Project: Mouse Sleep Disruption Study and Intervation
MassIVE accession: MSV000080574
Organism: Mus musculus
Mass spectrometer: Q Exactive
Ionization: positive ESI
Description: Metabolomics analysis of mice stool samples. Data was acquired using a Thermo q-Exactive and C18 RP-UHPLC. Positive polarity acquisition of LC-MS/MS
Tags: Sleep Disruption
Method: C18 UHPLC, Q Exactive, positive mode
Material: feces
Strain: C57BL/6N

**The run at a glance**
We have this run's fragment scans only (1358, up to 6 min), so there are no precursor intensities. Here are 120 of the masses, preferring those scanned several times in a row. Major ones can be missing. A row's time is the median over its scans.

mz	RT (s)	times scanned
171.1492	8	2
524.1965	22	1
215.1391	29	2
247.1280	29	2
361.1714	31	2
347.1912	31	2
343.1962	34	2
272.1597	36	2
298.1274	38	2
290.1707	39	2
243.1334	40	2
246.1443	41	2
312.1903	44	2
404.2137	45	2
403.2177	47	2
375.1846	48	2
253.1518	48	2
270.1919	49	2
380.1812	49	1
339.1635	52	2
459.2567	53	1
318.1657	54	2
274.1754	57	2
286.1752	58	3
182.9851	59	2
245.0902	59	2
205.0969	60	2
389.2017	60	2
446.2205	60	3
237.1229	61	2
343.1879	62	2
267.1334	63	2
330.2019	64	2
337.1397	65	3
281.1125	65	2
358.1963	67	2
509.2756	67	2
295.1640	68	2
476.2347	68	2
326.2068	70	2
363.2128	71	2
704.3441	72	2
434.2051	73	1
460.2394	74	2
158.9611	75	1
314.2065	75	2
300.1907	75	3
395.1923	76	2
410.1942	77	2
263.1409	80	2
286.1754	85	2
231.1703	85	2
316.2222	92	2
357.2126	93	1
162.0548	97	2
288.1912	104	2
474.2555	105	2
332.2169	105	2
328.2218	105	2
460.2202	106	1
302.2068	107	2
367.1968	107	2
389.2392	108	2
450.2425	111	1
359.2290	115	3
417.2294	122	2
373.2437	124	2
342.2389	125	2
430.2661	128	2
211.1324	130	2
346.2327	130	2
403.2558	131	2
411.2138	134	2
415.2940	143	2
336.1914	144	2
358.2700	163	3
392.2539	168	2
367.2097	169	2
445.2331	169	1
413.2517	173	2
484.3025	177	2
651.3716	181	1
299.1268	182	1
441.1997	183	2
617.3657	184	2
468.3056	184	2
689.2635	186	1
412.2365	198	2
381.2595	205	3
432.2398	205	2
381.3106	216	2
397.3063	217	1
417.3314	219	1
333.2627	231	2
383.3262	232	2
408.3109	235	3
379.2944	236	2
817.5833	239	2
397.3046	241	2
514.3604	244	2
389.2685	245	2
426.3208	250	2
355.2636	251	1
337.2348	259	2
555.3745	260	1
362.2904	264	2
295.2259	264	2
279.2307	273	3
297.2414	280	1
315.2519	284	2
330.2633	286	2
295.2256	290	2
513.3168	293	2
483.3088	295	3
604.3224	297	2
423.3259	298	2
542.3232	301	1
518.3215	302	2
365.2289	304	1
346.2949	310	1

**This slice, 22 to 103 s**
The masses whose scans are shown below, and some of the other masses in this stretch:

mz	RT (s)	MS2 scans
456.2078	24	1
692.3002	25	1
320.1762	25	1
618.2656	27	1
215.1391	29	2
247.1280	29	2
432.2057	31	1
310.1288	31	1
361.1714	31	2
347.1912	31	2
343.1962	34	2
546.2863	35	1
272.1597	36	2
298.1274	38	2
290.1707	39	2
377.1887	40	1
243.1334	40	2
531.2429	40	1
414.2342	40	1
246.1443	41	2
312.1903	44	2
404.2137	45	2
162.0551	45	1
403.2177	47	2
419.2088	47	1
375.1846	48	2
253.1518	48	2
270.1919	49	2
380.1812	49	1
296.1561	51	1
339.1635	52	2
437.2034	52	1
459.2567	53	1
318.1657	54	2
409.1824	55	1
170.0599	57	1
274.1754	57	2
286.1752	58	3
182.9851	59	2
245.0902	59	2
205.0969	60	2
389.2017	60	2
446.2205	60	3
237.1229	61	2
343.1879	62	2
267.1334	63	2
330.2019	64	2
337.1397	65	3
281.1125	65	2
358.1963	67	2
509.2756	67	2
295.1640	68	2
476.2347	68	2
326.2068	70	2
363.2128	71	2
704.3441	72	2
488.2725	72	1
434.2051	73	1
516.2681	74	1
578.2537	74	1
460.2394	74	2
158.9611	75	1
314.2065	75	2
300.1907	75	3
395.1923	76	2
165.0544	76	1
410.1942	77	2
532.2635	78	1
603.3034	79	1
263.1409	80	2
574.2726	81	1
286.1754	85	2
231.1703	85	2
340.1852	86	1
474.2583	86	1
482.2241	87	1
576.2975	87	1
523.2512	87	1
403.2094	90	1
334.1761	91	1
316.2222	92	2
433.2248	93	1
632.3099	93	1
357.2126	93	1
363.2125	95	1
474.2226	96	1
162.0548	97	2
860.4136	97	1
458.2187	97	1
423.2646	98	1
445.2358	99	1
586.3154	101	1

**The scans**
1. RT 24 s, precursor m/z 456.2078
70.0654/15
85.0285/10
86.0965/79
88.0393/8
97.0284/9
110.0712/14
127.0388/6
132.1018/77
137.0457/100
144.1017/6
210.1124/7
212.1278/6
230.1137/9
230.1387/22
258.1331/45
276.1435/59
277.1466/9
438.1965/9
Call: Ion C18H34NO12+, likely [M+H]+ of C18H33NO12; structure open. Confidence 0.97.
Peaks: 70.0654 C4H8N+ | 85.0285 C4H5O2+ | 86.0965 C5H12N+ | 88.0393 C3H6NO2+ | 97.0284 C5H5O2+ | 127.0388 C6H7O3+ | 132.1018 C6H14NO2+ | 144.1017 C7H14NO2+ | 210.1124 C11H16NO3+ | 212.1278 C11H18NO3+ | 230.1387 C11H20NO4+ | 258.1331 C12H20NO5+ (C6H14O7 lost) | 276.1435 C12H22NO6+ (C6H12O6 lost) | 438.1965 C18H32NO11+ (H2O lost)
Possible structures for C18H33NO12 [M+H]+ (probability): CC(C)CC(NCC1(O)OC(CO)C(OC2OC(CO)C(O)C(O)C2O)C1O)C(=O)O: 0.10 | CC(C)CC(NCC1(O)OCC(O)C(OC2OC(CO)C(O)C(O)C2O)C1O)C(=O)O: 0.08 | none of these: 0.82

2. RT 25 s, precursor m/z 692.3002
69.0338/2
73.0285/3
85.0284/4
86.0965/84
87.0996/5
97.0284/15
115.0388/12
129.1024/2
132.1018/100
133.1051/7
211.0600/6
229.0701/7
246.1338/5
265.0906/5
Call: Fragments with one fitting formula: 115.0388 C5H7O3+, 86.0965 C5H12N+. No formula scored well. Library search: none.

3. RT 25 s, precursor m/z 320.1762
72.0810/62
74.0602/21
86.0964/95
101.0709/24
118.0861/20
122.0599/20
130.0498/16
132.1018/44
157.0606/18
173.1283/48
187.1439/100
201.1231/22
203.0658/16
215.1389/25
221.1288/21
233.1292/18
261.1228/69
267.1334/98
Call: Fragments with one fitting formula: 157.0606 C6H9N2O3+, 118.0861 C5H12NO2+, 101.0709 C4H9N2O+, 86.0964 C5H12N+, 74.0602 C3H8NO+, 72.0810 C4H10N+. No formula scored well. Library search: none.

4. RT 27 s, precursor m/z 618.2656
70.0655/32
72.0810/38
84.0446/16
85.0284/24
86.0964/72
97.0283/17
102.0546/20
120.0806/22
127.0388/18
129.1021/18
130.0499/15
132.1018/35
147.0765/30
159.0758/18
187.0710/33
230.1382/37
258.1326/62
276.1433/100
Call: Fragments with one fitting formula: 159.0758 C6H11N2O3+, 130.0499 C5H8NO3+, 120.0806 C8H10N+, 102.0546 C4H8NO2+, 86.0964 C5H12N+, 85.0284 C4H5O2+, 84.0446 C4H6NO+, 72.0810 C4H10N+, 70.0655 C4H8N+. No formula scored well. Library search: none.

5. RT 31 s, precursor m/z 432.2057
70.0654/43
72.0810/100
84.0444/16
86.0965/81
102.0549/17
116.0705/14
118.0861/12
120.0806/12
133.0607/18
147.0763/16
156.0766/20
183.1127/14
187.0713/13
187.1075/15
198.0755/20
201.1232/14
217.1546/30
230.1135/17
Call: Tentative composition C17H30N5O8+. Confidence 0.74.
Peaks: 70.0654 C4H8N+ | 72.0810 C4H10N+ | 84.0444 C4H6NO+ | 86.0965 C5H12N+ | 102.0549 C4H8NO2+ | 116.0705 C5H10NO2+ | 118.0861 C5H12NO2+ | 120.0806 C8H10N+ | 133.0607 C4H9N2O3+ | 147.0763 C5H11N2O3+ | 156.0766 C6H10N3O2+ | 183.1127 C9H15N2O2+ | 187.0713 C7H11N2O4+ | 187.1075 C8H15N2O3+ | 198.0755 C9H12NO4+ | 201.1232 C9H17N2O3+ | 217.1546 C10H21N2O3+ | 230.1135 C9H16N3O4+

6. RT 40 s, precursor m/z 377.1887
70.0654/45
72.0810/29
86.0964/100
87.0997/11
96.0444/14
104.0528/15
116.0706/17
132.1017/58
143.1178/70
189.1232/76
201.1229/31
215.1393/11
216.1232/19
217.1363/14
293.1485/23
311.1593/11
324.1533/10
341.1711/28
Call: Tentative composition C16H29N2O8+. Confidence 0.50.
Peaks: 70.0654 C4H8N+ | 72.0810 C4H10N+ | 86.0964 C5H12N+ | 96.0444 C5H6NO+ | 116.0706 C5H10NO2+ | 132.1017 C6H14NO2+ | 143.1178 C7H15N2O+ | 189.1232 C8H17N2O3+ (C8H12O5 lost) | 201.1229 C9H17N2O3+ (C7H12O5 lost) | 215.1393 C10H19N2O3+ (C6H10O5 lost) | 216.1232 C10H18NO4+ (C6H11NO4 lost) | 293.1485 C15H21N2O4+ | 311.1593 C15H23N2O5+ | 341.1711 C16H25N2O6+ (2 H2O lost)

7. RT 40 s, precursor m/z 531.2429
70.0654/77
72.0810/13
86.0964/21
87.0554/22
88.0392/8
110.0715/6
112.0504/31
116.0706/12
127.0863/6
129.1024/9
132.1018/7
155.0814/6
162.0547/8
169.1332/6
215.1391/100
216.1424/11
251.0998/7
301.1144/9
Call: Ion C21H35N6O10+, likely [M+H]+ of C21H34N6O10; structure open. Confidence 0.84.
Peaks: 70.0654 C4H8N+ | 72.0810 C4H10N+ | 86.0964 C5H12N+ | 87.0554 C3H7N2O+ | 88.0392 C3H6NO2+ | 110.0715 C5H8N3+ | 112.0504 C4H6N3O+ | 116.0706 C5H10NO2+ | 127.0863 C6H11N2O+ | 129.1024 C6H13N2O+ | 132.1018 C6H14NO2+ | 155.0814 C7H11N2O2+ | 162.0547 C9H8NO2+ | 169.1332 C9H17N2O+ | 215.1391 C10H19N2O3+
Possible structures for C21H34N6O10 [M+H]+ (probability): CC(C)C(NC(=O)C1CCCN1C(=O)CNC(=O)CNC(=O)C(CC(=O)O)NC(=O)C(N)CO)C(=O)O (in silico): 0.13 | none of these: 0.87

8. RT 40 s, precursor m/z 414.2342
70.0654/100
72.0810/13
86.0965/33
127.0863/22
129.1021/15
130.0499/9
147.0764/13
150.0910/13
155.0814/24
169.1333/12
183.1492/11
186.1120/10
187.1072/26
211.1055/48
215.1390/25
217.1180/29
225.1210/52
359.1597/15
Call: Tentative composition C18H32N5O6+. Confidence 0.53.
Peaks: 70.0654 C4H8N+ | 72.0810 C4H10N+ | 86.0965 C5H12N+ | 127.0863 C6H11N2O+ | 129.1021 C6H13N2O+ | 130.0499 C5H8NO3+ | 147.0764 C5H11N2O3+ | 150.0910 C9H12NO+ | 155.0814 C7H11N2O2+ | 169.1333 C9H17N2O+ | 183.1492 C10H19N2O+ | 186.1120 C9H16NO3+ | 187.1072 C8H15N2O3+ | 215.1390 C10H19N2O3+ (C8H13N3O3 lost) | 217.1180 C9H17N2O4+ (C9H15N3O2 lost)

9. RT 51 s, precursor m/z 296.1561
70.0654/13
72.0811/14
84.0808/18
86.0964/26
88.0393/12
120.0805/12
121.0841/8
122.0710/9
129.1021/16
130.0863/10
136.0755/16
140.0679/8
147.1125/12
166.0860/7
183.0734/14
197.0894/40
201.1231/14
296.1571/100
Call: Tentative composition C12H23N3NaO4+. This ion alone may not settle the call. Confidence 0.69.
Peaks: 70.0654 C4H8N+ | 72.0811 C4H10N+ | 84.0808 C5H10N+ | 86.0964 C5H12N+ | 88.0393 C3H6NO2+ | 120.0805 C8H10N+ | 122.0710 C6H8N3+ | 129.1021 C6H13N2O+ (C6H10NNaO3 lost) | 130.0863 C6H12NO2+ (C6H11N2NaO2 lost) | 136.0755 C8H10NO+ | 140.0679 C5H11NNaO2+ (C7H12N2O2 lost) | 147.1125 C6H15N2O2+ (C6H8NNaO2 lost) | 166.0860 C9H12NO2+ | 183.0734 C6H12N2NaO3+ (C6H11NO lost) | 197.0894 C7H14N2NaO3+ (C5H9NO lost) | 201.1231 C9H17N2O3+ (C3H6NNaO lost) | 296.1571 C12H23N3NaO4+ (precursor)

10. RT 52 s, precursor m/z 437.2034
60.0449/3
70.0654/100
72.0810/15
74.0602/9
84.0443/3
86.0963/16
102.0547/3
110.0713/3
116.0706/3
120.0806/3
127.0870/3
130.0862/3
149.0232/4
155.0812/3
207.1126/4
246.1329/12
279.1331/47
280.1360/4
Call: Ion C20H29N4O7+, likely [M+H]+ of C20H28N4O7; structure open. Confidence 0.88.
Peaks: 70.0654 C4H8N+ | 72.0810 C4H10N+ | 74.0602 C3H8NO+ | 86.0963 C5H12N+ | 149.0232 C8H5O3+ | 246.1329 C11H20NO5+ (C9H9N3O2 lost) | 279.1331 C14H19N2O4+ (C6H10N2O3 lost)
Possible structures for C20H28N4O7 [M+H]+ (probability): CC(NC(=O)C(N)CO)C(=O)N1CCCC1C(=O)NC(Cc1ccc(O)cc1)C(=O)O (in silico): 0.12 | CC(N)C(=O)NC(CO)C(=O)N1CCCC1C(=O)NC(Cc1ccc(O)cc1)C(=O)O (in silico): 0.04 | none of these: 0.84

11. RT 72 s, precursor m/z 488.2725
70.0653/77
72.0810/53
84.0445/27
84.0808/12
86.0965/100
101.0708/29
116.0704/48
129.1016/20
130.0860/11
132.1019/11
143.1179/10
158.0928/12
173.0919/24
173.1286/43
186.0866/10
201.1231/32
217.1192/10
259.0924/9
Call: Tentative composition C21H38N5O8+. Confidence 0.59.
Peaks: 70.0653 C4H8N+ | 72.0810 C4H10N+ | 84.0445 C4H6NO+ | 84.0808 C5H10N+ | 86.0965 C5H12N+ | 101.0708 C4H9N2O+ | 116.0704 C5H10NO2+ | 129.1016 C6H13N2O+ | 130.0860 C6H12NO2+ | 132.1019 C6H14NO2+ | 143.1179 C7H15N2O+ | 158.0928 C6H12N3O2+ | 173.0919 C7H13N2O3+ | 173.1286 C8H17N2O2+ | 186.0866 C7H12N3O3+ | 201.1231 C9H17N2O3+ | 217.1192 C9H17N2O4+ | 259.0924 C10H15N2O6+

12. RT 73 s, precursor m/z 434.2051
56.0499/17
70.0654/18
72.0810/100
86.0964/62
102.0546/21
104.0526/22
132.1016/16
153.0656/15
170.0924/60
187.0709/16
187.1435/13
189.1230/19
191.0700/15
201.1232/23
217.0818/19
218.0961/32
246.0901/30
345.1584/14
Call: Fragments with one fitting formula: 102.0546 C4H8NO2+, 86.0964 C5H12N+, 72.0810 C4H10N+, 70.0654 C4H8N+, 56.0499 C3H6N+. No formula scored well. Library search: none.

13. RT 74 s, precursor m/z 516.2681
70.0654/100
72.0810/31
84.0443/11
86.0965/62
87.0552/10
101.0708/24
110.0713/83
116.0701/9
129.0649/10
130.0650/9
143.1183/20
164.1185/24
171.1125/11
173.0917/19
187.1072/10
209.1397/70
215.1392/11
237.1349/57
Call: Ion C22H38N5O9+, likely [M+H]+ of C22H37N5O9; structure open. This scan alone may not settle the call. Confidence 0.84.
Peaks: 70.0654 C4H8N+ | 72.0810 C4H10N+ | 84.0443 C4H6NO+ | 86.0965 C5H12N+ | 87.0552 C3H7N2O+ | 101.0708 C4H9N2O+ | 110.0713 C5H8N3+ | 116.0701 C5H10NO2+ | 129.0649 C5H9N2O2+ | 130.0650 C9H8N+ | 143.1183 C7H15N2O+ | 164.1185 C9H14N3+ | 171.1125 C8H15N2O2+ | 173.0917 C7H13N2O3+ | 187.1072 C8H15N2O3+ | 209.1397 C10H17N4O+ | 215.1392 C10H19N2O3+ | 237.1349 C11H17N4O2+

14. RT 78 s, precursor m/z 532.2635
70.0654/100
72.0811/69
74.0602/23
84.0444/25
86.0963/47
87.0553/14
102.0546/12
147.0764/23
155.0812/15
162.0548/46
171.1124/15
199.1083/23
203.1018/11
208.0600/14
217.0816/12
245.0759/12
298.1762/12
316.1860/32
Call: Fragments with one fitting formula: 102.0546 C4H8NO2+, 87.0553 C3H7N2O+, 86.0963 C5H12N+, 84.0444 C4H6NO+, 74.0602 C3H8NO+, 72.0811 C4H10N+, 70.0654 C4H8N+. No formula scored well. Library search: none.

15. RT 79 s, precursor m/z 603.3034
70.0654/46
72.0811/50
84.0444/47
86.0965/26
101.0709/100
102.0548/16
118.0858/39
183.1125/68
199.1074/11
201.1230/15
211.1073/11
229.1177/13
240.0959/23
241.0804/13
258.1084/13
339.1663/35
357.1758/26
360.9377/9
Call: Fragments with one fitting formula: 118.0858 C5H12NO2+, 102.0548 C4H8NO2+, 101.0709 C4H9N2O+, 86.0965 C5H12N+, 84.0444 C4H6NO+, 72.0811 C4H10N+, 70.0654 C4H8N+. No formula scored well. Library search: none.

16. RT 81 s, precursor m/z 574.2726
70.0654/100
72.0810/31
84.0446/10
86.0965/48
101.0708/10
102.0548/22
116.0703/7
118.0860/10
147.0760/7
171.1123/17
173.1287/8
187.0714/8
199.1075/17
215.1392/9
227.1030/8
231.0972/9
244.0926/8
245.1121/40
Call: Ion C24H40N5O11+, likely [M+H]+ of C24H39N5O11; structure open. Confidence 0.86.
Peaks: 70.0654 C4H8N+ | 72.0810 C4H10N+ | 84.0446 C4H6NO+ | 86.0965 C5H12N+ | 101.0708 C4H9N2O+ | 102.0548 C4H8NO2+ | 116.0703 C5H10NO2+ | 118.0860 C5H12NO2+ | 147.0760 C5H11N2O3+ | 171.1123 C8H15N2O2+ | 173.1287 C8H17N2O2+ | 187.0714 C7H11N2O4+ | 199.1075 C9H15N2O3+ | 215.1392 C10H19N2O3+ | 227.1030 C10H15N2O4+ | 231.0972 C9H15N2O5+ | 244.0926 C9H14N3O5+ | 245.1121 C10H17N2O5+

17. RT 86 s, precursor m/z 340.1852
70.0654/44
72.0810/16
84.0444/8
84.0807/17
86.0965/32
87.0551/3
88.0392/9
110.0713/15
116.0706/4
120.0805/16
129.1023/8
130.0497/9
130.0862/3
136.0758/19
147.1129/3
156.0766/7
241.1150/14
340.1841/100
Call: Tentative composition C16H26N3O5+. This ion alone may not settle the call. Confidence 0.84.
Peaks: 70.0654 C4H8N+ | 72.0810 C4H10N+ | 84.0444 C4H6NO+ | 84.0807 C5H10N+ | 86.0965 C5H12N+ | 87.0551 C3H7N2O+ | 88.0392 C3H6NO2+ | 110.0713 C5H8N3+ | 116.0706 C5H10NO2+ | 120.0805 C8H10N+ | 129.1023 C6H13N2O+ | 130.0497 C5H8NO3+ | 130.0862 C6H12NO2+ | 136.0758 C8H10NO+ | 147.1129 C6H15N2O2+ (C10H11NO3 lost) | 156.0766 C6H10N3O2+ (C10H16O3 lost) | 340.1841 C16H26N3O5+ (precursor)

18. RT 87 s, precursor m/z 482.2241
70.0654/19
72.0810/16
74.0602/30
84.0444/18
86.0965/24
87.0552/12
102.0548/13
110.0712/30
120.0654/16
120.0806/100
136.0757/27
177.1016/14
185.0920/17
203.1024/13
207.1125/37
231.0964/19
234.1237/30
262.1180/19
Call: Fragments with one fitting formula: 120.0806 C8H10N+, 120.0654 C4H10NO3+, 102.0548 C4H8NO2+, 87.0552 C3H7N2O+, 86.0965 C5H12N+, 84.0444 C4H6NO+, 74.0602 C3H8NO+, 72.0810 C4H10N+, 70.0654 C4H8N+. Tentative formulas, best first: C21H32N5O8+, score 0.17. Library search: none.

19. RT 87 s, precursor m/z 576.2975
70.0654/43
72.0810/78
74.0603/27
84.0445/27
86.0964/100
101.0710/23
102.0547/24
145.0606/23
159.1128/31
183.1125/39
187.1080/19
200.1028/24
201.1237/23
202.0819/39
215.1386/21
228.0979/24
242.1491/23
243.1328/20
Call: Fragments with one fitting formula: 145.0606 C5H9N2O3+, 102.0547 C4H8NO2+, 101.0710 C4H9N2O+, 86.0964 C5H12N+, 84.0445 C4H6NO+, 74.0603 C3H8NO+, 72.0810 C4H10N+, 70.0654 C4H8N+. No formula scored well. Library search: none.

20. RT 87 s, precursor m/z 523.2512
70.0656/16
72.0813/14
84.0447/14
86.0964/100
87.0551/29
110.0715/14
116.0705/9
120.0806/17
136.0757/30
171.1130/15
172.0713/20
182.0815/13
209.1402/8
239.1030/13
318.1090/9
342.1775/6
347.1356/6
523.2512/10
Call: Fragments with one fitting formula: 120.0806 C8H10N+, 116.0705 C5H10NO2+, 87.0551 C3H7N2O+, 86.0964 C5H12N+, 84.0447 C4H6NO+, 72.0813 C4H10N+, 70.0656 C4H8N+. No formula scored well. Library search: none.

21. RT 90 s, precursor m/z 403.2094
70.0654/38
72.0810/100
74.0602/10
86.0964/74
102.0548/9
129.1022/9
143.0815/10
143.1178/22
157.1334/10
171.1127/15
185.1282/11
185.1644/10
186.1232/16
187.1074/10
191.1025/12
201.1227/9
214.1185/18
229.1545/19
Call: Fragments with one fitting formula: 102.0548 C4H8NO2+, 86.0964 C5H12N+, 74.0602 C3H8NO+, 72.0810 C4H10N+, 70.0654 C4H8N+. No formula scored well. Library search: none.

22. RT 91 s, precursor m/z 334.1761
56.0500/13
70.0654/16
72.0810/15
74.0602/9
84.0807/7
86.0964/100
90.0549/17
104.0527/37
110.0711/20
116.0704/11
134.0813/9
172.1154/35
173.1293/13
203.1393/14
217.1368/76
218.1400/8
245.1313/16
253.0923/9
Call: [M+H]+ of C14H27N3O4S; a weak lead is Met-Leu-Ala, CSCCC(N)C(=O)NC(CC(C)C)C(=O)NC(C)C(=O)O or something close to it. Confidence 0.51.
Peaks: 56.0500 C3H6N+ | 70.0654 C4H8N+ | 72.0810 C4H10N+ | 74.0602 C3H8NO+ | 84.0807 C5H10N+ | 86.0964 C5H12N+ | 90.0549 C3H8NO2+ | 104.0527 C4H10NS+ | 110.0711 C5H8N3+ | 116.0704 C5H10NO2+ | 134.0813 C5H12NO3+ | 172.1154 C9H18NS+ (C5H10N2O4 lost) | 173.1293 C8H17N2O2+ (C6H11NO2S lost) | 203.1393 C9H19N2O3+ (C5H9NOS lost) | 217.1368 C10H21N2OS+ (C4H7NO3 lost) | 245.1313 C11H21N2O2S+ (C3H7NO2 lost)
Possible structures for C14H27N3O4S [M+H]+ (probability): Met-Leu-Ala, CSCCC(N)C(=O)NC(CC(C)C)C(=O)NC(C)C(=O)O: 0.13 | Met-Ile-Ala, CCC(C)C(NC(=O)C(N)CCSC)C(=O)NC(C)C(=O)O: 0.09 | none of these: 0.78

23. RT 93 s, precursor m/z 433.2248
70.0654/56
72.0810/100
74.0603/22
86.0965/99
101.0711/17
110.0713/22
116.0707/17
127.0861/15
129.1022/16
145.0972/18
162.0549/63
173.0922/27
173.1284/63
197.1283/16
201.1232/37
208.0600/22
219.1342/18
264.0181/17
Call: Ion C18H33N4O8+, likely [M+H]+ of C18H32N4O8; structure open. Confidence 0.83.
Peaks: 70.0654 C4H8N+ | 72.0810 C4H10N+ | 74.0603 C3H8NO+ | 86.0965 C5H12N+ | 101.0711 C4H9N2O+ | 110.0713 C5H8N3+ | 116.0707 C5H10NO2+ | 127.0861 C6H11N2O+ | 129.1022 C6H13N2O+ | 145.0972 C6H13N2O2+ | 162.0549 C9H8NO2+ | 173.0922 C7H13N2O3+ | 173.1284 C8H17N2O2+ | 197.1283 C10H17N2O2+ | 201.1232 C9H17N2O3+ | 208.0600 C10H10NO4+ | 219.1342 C9H19N2O4+

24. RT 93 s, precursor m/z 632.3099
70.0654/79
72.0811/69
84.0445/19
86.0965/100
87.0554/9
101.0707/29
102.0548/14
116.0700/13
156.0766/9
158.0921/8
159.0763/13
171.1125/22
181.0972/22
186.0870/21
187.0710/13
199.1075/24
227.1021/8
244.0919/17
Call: Fragments with one fitting formula: 116.0700 C5H10NO2+, 102.0548 C4H8NO2+, 101.0707 C4H9N2O+, 87.0554 C3H7N2O+, 86.0965 C5H12N+, 84.0445 C4H6NO+, 72.0811 C4H10N+, 70.0654 C4H8N+. No formula scored well. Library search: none.

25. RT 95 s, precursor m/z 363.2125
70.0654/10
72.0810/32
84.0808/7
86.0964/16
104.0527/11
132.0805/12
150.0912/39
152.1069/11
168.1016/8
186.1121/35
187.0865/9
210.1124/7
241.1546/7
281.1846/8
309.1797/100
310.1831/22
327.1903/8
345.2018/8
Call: Ion C16H31N2O7+, likely [M+H]+ of C16H30N2O7; structure open. Confidence 0.90. Class: Carboxylic acids and derivatives.
Peaks: 70.0654 C4H8N+ | 72.0810 C4H10N+ | 84.0808 C5H10N+ | 86.0964 C5H12N+ | 132.0805 C9H10N+ | 150.0912 C9H12NO+ | 152.1069 C9H14NO+ | 168.1016 C9H14NO2+ (C7H17NO5 lost) | 186.1121 C9H16NO3+ (C7H15NO4 lost) | 187.0865 C11H11N2O+ | 241.1546 C12H21N2O3+ (C4H10O4 lost) | 281.1846 C15H25N2O3+ | 309.1797 C16H25N2O4+ (3 H2O lost) | 327.1903 C16H27N2O5+ (2 H2O lost) | 345.2018 C16H29N2O6+ (H2O lost)

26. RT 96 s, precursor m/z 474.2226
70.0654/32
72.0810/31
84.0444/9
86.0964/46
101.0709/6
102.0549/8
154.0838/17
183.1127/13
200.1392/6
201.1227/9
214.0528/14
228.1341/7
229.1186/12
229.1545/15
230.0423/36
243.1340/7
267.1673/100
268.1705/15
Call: Fragments with one fitting formula: 102.0549 C4H8NO2+, 101.0709 C4H9N2O+, 86.0964 C5H12N+, 84.0444 C4H6NO+, 72.0810 C4H10N+, 70.0654 C4H8N+. No formula scored well. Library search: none.

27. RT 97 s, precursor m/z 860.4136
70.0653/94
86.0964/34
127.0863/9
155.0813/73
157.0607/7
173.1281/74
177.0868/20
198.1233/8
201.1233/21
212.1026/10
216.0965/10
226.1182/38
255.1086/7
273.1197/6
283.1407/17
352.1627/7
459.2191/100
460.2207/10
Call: Fragments with one fitting formula: 86.0964 C5H12N+, 70.0653 C4H8N+. No formula scored well. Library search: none.

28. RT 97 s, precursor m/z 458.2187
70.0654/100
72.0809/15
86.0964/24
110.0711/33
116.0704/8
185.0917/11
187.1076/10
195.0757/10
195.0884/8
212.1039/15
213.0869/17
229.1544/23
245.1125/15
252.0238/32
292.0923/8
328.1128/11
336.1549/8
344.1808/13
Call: Fragments with one fitting formula: 116.0704 C5H10NO2+, 86.0964 C5H12N+, 72.0809 C4H10N+, 70.0654 C4H8N+. No formula scored well. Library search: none.

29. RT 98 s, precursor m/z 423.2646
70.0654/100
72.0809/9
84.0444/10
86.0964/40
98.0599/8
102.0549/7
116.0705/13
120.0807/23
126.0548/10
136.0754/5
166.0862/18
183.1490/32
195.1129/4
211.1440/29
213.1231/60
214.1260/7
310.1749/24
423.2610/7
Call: Fragments with one fitting formula: 120.0807 C8H10N+, 116.0705 C5H10NO2+, 102.0549 C4H8NO2+, 86.0964 C5H12N+, 84.0444 C4H6NO+, 72.0809 C4H10N+, 70.0654 C4H8N+. Tentative formulas, best first: C26H35N2O3+, score 0.17. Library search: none.

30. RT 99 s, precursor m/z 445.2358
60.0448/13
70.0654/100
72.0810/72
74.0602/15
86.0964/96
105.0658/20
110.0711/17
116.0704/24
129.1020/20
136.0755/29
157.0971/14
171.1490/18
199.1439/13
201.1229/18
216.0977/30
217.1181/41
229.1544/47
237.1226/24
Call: Fragments with one fitting formula: 116.0704 C5H10NO2+, 86.0964 C5H12N+, 74.0602 C3H8NO+, 72.0810 C4H10N+, 70.0654 C4H8N+, 60.0448 C2H6NO+. Tentative formulas, best first: C21H37N2O6S+, score 0.18. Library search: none.

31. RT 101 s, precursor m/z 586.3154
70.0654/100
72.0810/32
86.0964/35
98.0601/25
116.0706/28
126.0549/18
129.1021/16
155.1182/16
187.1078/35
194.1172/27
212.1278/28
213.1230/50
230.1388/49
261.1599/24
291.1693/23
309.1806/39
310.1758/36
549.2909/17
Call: Ion C25H44N7O9+, likely [M+H]+ of C25H43N7O9; structure open. Confidence 0.85. Class: Polypeptides. This scan alone may not settle the call.
Peaks: 70.0654 C4H8N+ | 72.0810 C4H10N+ | 86.0964 C5H12N+ | 98.0601 C5H8NO+ | 116.0706 C5H10NO2+ | 126.0549 C6H8NO2+ | 129.1021 C6H13N2O+ | 155.1182 C8H15N2O+ | 187.1078 C8H15N2O3+ | 194.1172 C11H16NO2+ | 212.1278 C11H18NO3+ | 213.1230 C10H17N2O3+ | 261.1599 C15H21N2O2+ | 291.1693 C16H23N2O3+ | 549.2909 C25H39N7O7+•

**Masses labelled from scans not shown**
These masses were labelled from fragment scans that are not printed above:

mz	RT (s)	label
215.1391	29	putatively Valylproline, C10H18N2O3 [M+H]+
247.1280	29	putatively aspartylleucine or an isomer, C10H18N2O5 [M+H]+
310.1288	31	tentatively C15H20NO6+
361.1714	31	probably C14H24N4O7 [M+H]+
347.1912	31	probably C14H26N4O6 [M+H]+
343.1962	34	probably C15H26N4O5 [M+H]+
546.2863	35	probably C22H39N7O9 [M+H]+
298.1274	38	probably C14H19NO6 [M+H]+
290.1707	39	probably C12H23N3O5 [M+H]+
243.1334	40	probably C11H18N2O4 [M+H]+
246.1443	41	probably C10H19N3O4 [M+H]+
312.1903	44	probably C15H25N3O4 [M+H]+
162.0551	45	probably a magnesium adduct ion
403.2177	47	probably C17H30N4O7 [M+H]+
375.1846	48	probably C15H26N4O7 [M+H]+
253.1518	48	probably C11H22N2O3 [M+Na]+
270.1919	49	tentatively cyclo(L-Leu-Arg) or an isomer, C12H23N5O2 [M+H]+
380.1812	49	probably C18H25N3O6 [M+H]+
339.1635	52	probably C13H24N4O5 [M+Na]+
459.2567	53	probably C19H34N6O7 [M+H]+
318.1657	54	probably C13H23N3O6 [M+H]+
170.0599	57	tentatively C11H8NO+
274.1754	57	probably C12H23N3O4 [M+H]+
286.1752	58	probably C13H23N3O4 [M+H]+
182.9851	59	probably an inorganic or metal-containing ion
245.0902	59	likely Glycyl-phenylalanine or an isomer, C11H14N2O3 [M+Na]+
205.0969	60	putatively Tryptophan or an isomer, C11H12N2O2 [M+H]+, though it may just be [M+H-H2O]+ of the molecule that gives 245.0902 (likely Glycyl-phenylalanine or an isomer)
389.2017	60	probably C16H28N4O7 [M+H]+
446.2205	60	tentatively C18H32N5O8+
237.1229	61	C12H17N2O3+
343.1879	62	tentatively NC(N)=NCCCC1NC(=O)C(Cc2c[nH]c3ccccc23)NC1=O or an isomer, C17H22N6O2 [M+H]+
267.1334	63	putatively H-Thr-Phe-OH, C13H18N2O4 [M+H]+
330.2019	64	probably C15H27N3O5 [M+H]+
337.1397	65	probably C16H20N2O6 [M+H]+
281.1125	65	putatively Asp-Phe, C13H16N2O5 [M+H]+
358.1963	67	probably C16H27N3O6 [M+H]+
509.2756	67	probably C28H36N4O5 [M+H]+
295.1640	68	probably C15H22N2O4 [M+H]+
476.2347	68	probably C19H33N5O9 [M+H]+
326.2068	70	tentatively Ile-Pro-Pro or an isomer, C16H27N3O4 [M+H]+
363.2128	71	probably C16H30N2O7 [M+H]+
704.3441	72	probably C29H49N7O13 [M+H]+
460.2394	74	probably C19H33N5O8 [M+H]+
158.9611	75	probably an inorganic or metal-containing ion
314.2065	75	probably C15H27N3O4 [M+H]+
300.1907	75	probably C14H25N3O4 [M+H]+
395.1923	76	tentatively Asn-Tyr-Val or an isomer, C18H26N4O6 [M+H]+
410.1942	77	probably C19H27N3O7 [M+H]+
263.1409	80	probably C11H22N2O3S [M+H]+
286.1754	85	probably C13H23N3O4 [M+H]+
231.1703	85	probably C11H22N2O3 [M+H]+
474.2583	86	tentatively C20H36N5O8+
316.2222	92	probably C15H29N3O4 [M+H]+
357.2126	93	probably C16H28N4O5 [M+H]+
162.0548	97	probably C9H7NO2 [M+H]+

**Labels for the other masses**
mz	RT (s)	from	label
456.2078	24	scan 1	probably C18H33NO12 [M+H]+
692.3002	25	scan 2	unknown
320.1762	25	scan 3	unknown
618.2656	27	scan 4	unknown
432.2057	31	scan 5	tentatively C17H30N5O8+
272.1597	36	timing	probably [M+H-H2O]+ of the molecule that gives 290.1707 (C12H23N3O5)
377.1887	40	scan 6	tentatively C16H29N2O8+
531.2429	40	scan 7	probably C21H34N6O10 [M+H]+
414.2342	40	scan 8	tentatively C18H32N5O6+
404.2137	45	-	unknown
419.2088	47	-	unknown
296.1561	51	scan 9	tentatively C12H23N3NaO4+
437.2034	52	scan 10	probably C20H28N4O7 [M+H]+
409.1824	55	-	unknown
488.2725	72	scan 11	tentatively C21H38N5O8+
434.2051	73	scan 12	unknown
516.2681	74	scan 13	probably C22H37N5O9 [M+H]+
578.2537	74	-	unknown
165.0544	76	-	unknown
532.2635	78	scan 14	unknown
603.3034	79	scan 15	unknown
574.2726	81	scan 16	probably C24H39N5O11 [M+H]+
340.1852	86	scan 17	tentatively C16H26N3O5+
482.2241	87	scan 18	unknown
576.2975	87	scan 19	unknown
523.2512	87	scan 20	unknown
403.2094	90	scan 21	unknown
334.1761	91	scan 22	tentatively Met-Leu-Ala or an isomer, C14H27N3O4S [M+H]+
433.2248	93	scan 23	probably C18H32N4O8 [M+H]+
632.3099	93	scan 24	unknown
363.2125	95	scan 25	probably C16H30N2O7 [M+H]+
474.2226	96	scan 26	unknown
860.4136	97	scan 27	unknown
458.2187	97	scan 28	unknown
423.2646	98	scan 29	unknown
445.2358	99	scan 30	unknown
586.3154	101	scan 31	probably C25H43N7O9 [M+H]+

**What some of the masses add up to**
- At 39 s, 2 masses probably come from one molecule, C12H23N3O5: 290.1707 [M+H]+ and 272.1597 [M+H-H2O]+.